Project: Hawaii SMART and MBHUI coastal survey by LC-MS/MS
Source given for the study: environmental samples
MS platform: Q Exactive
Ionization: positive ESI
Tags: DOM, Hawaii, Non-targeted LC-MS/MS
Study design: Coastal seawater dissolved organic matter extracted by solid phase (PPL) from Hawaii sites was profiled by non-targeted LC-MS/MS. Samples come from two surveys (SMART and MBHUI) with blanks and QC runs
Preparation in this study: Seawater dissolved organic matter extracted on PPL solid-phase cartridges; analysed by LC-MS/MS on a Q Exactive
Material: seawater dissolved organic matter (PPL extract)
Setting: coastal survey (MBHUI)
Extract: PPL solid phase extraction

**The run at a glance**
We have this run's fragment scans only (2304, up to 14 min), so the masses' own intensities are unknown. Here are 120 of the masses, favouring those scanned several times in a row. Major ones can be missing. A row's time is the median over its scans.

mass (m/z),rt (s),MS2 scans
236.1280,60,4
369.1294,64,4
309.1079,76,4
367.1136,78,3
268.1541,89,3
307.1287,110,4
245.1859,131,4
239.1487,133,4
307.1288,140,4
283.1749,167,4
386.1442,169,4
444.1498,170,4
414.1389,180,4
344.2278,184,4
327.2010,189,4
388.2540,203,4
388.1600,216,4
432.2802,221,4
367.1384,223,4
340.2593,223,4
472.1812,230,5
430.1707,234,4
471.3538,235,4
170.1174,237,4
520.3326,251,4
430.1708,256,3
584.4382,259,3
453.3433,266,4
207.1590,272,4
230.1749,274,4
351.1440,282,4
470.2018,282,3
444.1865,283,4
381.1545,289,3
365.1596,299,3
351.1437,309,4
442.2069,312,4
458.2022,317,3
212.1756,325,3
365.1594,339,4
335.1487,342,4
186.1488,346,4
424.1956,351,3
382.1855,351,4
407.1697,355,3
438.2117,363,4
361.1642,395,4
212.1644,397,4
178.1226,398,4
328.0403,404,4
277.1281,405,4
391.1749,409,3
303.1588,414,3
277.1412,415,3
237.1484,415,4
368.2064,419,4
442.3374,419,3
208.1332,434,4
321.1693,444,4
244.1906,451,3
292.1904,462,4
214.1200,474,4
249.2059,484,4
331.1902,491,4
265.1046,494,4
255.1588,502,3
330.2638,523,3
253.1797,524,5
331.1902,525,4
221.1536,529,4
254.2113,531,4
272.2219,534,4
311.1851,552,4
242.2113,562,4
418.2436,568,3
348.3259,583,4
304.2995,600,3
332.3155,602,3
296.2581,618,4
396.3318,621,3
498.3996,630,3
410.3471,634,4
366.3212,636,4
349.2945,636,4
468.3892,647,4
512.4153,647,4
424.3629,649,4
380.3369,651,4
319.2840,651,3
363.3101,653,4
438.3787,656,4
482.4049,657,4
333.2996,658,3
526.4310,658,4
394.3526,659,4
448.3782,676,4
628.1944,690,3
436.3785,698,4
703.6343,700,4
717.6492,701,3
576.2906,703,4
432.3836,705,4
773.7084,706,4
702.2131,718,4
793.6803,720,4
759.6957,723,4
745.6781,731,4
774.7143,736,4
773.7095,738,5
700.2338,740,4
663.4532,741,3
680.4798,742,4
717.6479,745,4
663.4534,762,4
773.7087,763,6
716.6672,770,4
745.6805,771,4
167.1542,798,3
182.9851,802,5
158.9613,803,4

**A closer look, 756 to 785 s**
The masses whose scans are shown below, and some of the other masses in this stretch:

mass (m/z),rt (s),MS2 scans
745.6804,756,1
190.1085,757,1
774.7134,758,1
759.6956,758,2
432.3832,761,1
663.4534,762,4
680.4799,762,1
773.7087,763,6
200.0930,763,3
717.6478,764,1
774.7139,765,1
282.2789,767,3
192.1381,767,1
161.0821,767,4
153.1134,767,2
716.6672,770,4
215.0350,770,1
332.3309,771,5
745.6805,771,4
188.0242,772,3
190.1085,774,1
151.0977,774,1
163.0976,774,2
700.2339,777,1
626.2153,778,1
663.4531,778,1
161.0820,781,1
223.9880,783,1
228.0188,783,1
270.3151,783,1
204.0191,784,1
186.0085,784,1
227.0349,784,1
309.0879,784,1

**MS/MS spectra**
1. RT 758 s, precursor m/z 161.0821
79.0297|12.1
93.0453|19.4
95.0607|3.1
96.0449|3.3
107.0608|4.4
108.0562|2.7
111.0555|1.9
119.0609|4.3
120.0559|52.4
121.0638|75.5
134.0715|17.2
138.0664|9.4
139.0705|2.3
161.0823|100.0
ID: Composition C8H9N4+; not identified further. (p = 1.00).
Assigned peaks:
m/z 161.0823 C8H9N4+ precursor
m/z 134.0715 C7H8N3+
m/z 121.0638 C6H7N3+•
m/z 120.0559 C6H6N3+
m/z 119.0609 C7H7N2+
m/z 107.0608 C6H7N2+
m/z 95.0607 C5H7N2+
m/z 93.0453 C5H5N2+
m/z 79.0297 C4H3N2+

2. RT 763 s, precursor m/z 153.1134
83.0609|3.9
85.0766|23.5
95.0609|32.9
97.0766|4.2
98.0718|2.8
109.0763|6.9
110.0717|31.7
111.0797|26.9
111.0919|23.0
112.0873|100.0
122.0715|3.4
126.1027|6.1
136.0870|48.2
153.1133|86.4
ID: Composition C7H13N4+; not identified further. (p = 1.00).
Assigned peaks:
m/z 153.1133 C7H13N4+ precursor
m/z 136.0870 C7H10N3+
m/z 126.1027 C6H12N3+
m/z 112.0873 C5H10N3+
m/z 111.0919 C6H11N2+
m/z 110.0717 C5H8N3+
m/z 109.0763 C6H9N2+
m/z 97.0766 C5H9N2+
m/z 95.0609 C5H7N2+
m/z 85.0766 C4H9N2+

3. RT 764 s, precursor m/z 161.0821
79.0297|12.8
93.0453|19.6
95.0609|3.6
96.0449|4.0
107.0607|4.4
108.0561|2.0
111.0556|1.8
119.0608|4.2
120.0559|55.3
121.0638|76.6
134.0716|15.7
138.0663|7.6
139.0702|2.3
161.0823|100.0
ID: Composition C8H9N4+; not identified further. (p = 1.00).
Assigned peaks:
m/z 161.0823 C8H9N4+ precursor
m/z 134.0716 C7H8N3+
m/z 121.0638 C6H7N3+•
m/z 120.0559 C6H6N3+
m/z 119.0608 C7H7N2+
m/z 107.0607 C6H7N2+
m/z 95.0609 C5H7N2+
m/z 93.0453 C5H5N2+
m/z 79.0297 C4H3N2+

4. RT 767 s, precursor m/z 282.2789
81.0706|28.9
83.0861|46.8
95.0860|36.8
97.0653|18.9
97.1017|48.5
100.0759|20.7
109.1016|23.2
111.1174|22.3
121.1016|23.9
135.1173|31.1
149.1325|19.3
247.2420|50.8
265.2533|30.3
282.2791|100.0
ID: Composition C18H36NO+; not identified further. (p = 1.00).
Assigned peaks:
m/z 282.2791 C18H36NO+ precursor
m/z 265.2533 C18H33O+
m/z 247.2420 C18H31+
m/z 149.1325 C11H17+
m/z 135.1173 C10H15+
m/z 121.1016 C9H13+
m/z 111.1174 C8H15+
m/z 109.1016 C8H13+
m/z 100.0759 C5H10NO+
m/z 97.1017 C7H13+
m/z 97.0653 C6H9O+
m/z 95.0860 C7H11+
m/z 83.0861 C6H11+
m/z 81.0706 C6H9+

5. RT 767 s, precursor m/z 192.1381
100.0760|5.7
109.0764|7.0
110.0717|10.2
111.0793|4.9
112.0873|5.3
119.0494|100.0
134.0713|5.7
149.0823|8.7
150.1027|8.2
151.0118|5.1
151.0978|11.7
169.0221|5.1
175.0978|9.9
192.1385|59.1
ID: Composition C12H18NO+; not identified further. (p = 1.00).
Assigned peaks:
m/z 192.1385 C12H18NO+ precursor
m/z 119.0494 C8H7O+
m/z 100.0760 C5H10NO+

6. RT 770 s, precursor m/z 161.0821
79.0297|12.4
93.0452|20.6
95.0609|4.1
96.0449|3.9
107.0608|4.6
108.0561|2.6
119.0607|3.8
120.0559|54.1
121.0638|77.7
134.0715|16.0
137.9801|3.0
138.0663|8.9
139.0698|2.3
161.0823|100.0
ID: Composition C8H9N4+; not identified further. (p = 1.00).
Assigned peaks:
m/z 161.0823 C8H9N4+ precursor
m/z 134.0715 C7H8N3+
m/z 121.0638 C6H7N3+•
m/z 120.0559 C6H6N3+
m/z 119.0607 C7H7N2+
m/z 107.0608 C6H7N2+
m/z 95.0609 C5H7N2+
m/z 93.0452 C5H5N2+
m/z 79.0297 C4H3N2+

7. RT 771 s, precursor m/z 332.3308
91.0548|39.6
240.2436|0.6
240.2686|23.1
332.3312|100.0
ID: Benzyl-dimethyl-tetradecylammonium, CCCCCCCCCCCCCC[N+](C)(C)Cc1ccccc1 or a close isomer (C23H42N, [M]+). (p = 0.96). Likely class: Benzene and substituted derivatives.
Assigned peaks:
m/z 332.3312 C23H42N+ precursor
m/z 240.2686 C16H34N+
m/z 91.0548 C7H7+
Chance of each structure for C23H42N [M]+:
Benzyl-dimethyl-tetradecylammonium, CCCCCCCCCCCCCC[N+](C)(C)Cc1ccccc1: 49%
not listed: 51%

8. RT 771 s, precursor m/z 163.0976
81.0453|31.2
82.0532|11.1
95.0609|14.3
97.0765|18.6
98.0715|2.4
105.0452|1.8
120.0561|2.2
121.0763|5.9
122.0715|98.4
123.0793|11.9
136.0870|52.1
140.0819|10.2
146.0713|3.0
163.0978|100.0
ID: Composition C8H11N4+; not identified further. (p = 1.00).
Assigned peaks:
m/z 163.0978 C8H11N4+ precursor
m/z 136.0870 C7H10N3+
m/z 123.0793 C6H9N3+•
m/z 122.0715 C6H8N3+
m/z 121.0763 C7H9N2+
m/z 97.0765 C5H9N2+
m/z 95.0609 C5H7N2+
m/z 81.0453 C4H5N2+

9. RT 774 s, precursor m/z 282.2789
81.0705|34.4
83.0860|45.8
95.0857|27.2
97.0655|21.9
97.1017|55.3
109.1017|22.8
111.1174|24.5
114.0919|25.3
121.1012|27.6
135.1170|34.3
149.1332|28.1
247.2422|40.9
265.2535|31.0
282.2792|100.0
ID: Composition C18H36NO+; not identified further. (p = 1.00). Likely class: Fatty Acyls.
Assigned peaks:
m/z 282.2792 C18H36NO+ precursor
m/z 265.2535 C18H33O+
m/z 247.2422 C18H31+
m/z 149.1332 C11H17+
m/z 135.1170 C10H15+
m/z 121.1012 C9H13+
m/z 114.0919 C6H12NO+
m/z 111.1174 C8H15+
m/z 109.1017 C8H13+
m/z 97.1017 C7H13+
m/z 97.0655 C6H9O+
m/z 95.0857 C7H11+
m/z 83.0860 C6H11+
m/z 81.0705 C6H9+

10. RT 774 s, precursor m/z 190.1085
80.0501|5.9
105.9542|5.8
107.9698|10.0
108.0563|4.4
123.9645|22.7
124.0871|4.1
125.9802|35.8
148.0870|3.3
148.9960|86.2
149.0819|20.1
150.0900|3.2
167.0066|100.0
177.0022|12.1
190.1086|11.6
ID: Composition C9H12N5+; not identified further. A better scan would help confirm this. Much of the strong signal is not assigned to this ion.

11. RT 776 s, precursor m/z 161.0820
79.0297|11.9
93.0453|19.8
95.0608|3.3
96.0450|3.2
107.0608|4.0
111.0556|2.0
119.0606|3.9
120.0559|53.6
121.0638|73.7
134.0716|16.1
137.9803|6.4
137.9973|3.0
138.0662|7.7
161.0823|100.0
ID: Composition C8H9N4+; not identified further. (p = 1.00).
Assigned peaks:
m/z 161.0823 C8H9N4+ precursor
m/z 134.0716 C7H8N3+
m/z 121.0638 C6H7N3+•
m/z 120.0559 C6H6N3+
m/z 119.0606 C7H7N2+
m/z 107.0608 C6H7N2+
m/z 95.0608 C5H7N2+
m/z 93.0453 C5H5N2+
m/z 79.0297 C4H3N2+

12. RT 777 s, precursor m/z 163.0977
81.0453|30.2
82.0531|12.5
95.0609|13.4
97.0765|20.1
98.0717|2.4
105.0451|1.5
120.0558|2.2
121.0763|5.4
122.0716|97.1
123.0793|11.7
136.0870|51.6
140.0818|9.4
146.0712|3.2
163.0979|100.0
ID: Composition C8H11N4+; not identified further. (p = 1.00).
Assigned peaks:
m/z 163.0979 C8H11N4+ precursor
m/z 136.0870 C7H10N3+
m/z 123.0793 C6H9N3+•
m/z 122.0716 C6H8N3+
m/z 121.0763 C7H9N2+
m/z 97.0765 C5H9N2+
m/z 95.0609 C5H7N2+
m/z 81.0453 C4H5N2+

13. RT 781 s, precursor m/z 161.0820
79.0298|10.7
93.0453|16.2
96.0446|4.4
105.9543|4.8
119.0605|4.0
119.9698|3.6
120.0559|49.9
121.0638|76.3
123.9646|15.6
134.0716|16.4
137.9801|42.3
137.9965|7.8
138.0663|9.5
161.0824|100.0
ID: Composition C8H9N4+; not identified further. (p = 1.00).
Assigned peaks:
m/z 161.0824 C8H9N4+ precursor
m/z 134.0716 C7H8N3+
m/z 121.0638 C6H7N3+•
m/z 120.0559 C6H6N3+
m/z 119.0605 C7H7N2+
m/z 93.0453 C5H5N2+
m/z 79.0298 C4H3N2+

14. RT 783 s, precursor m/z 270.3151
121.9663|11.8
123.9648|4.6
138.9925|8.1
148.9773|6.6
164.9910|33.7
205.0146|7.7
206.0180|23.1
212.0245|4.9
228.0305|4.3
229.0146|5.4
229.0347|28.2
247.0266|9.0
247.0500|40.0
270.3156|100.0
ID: Best ion formula, uncertain: C18H40N+. Much of the strong signal is not assigned to this ion.

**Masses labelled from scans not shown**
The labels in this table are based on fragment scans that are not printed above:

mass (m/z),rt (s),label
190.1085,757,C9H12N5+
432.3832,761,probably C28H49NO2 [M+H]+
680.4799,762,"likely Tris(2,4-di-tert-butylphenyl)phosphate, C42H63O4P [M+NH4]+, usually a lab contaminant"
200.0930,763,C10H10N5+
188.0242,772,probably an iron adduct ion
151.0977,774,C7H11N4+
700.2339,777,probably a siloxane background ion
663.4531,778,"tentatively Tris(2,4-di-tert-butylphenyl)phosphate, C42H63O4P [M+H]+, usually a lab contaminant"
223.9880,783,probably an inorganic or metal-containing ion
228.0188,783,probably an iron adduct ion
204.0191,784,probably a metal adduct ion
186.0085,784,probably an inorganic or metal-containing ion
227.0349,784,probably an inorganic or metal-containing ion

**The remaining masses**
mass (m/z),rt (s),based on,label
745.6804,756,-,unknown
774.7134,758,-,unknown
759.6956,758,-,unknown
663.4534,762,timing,"probably [M+H]+ of the molecule that gives 680.4799 (likely Tris(2,4-di-tert-butylphenyl)phosphate), usually a lab contaminant"
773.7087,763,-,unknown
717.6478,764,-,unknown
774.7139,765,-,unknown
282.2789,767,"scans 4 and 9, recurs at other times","C18H36NO+ (perhaps background, or a peak's tail)"
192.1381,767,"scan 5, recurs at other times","C12H18NO+ (perhaps background, or a peak's tail)"
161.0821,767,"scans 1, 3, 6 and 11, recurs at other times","C8H9N4+ (perhaps background, or a peak's tail)"
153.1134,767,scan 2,C7H13N4+
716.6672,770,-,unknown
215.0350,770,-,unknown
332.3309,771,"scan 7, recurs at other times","Benzyl-dimethyl-tetradecylammonium or an isomer, C23H42N [M]+, usually a lab contaminant (perhaps background, or a peak's tail)"
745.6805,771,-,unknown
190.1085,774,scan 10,probably C9H12N5+ (the spectrum may be mixed)
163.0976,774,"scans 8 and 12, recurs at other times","C8H11N4+ (perhaps background, or a peak's tail)"
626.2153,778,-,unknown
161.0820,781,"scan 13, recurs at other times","C8H9N4+ (perhaps background, or a peak's tail)"
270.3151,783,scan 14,tentatively C18H40N+ (the spectrum may be mixed)
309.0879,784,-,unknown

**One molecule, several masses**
- At 762 s, 2 masses probably come from one molecule, likely Tris(2,4-di-tert-butylphenyl)phosphate (C42H63O4P), usually a lab contaminant: 680.4799 [M+NH4]+ and 663.4534 [M+H]+.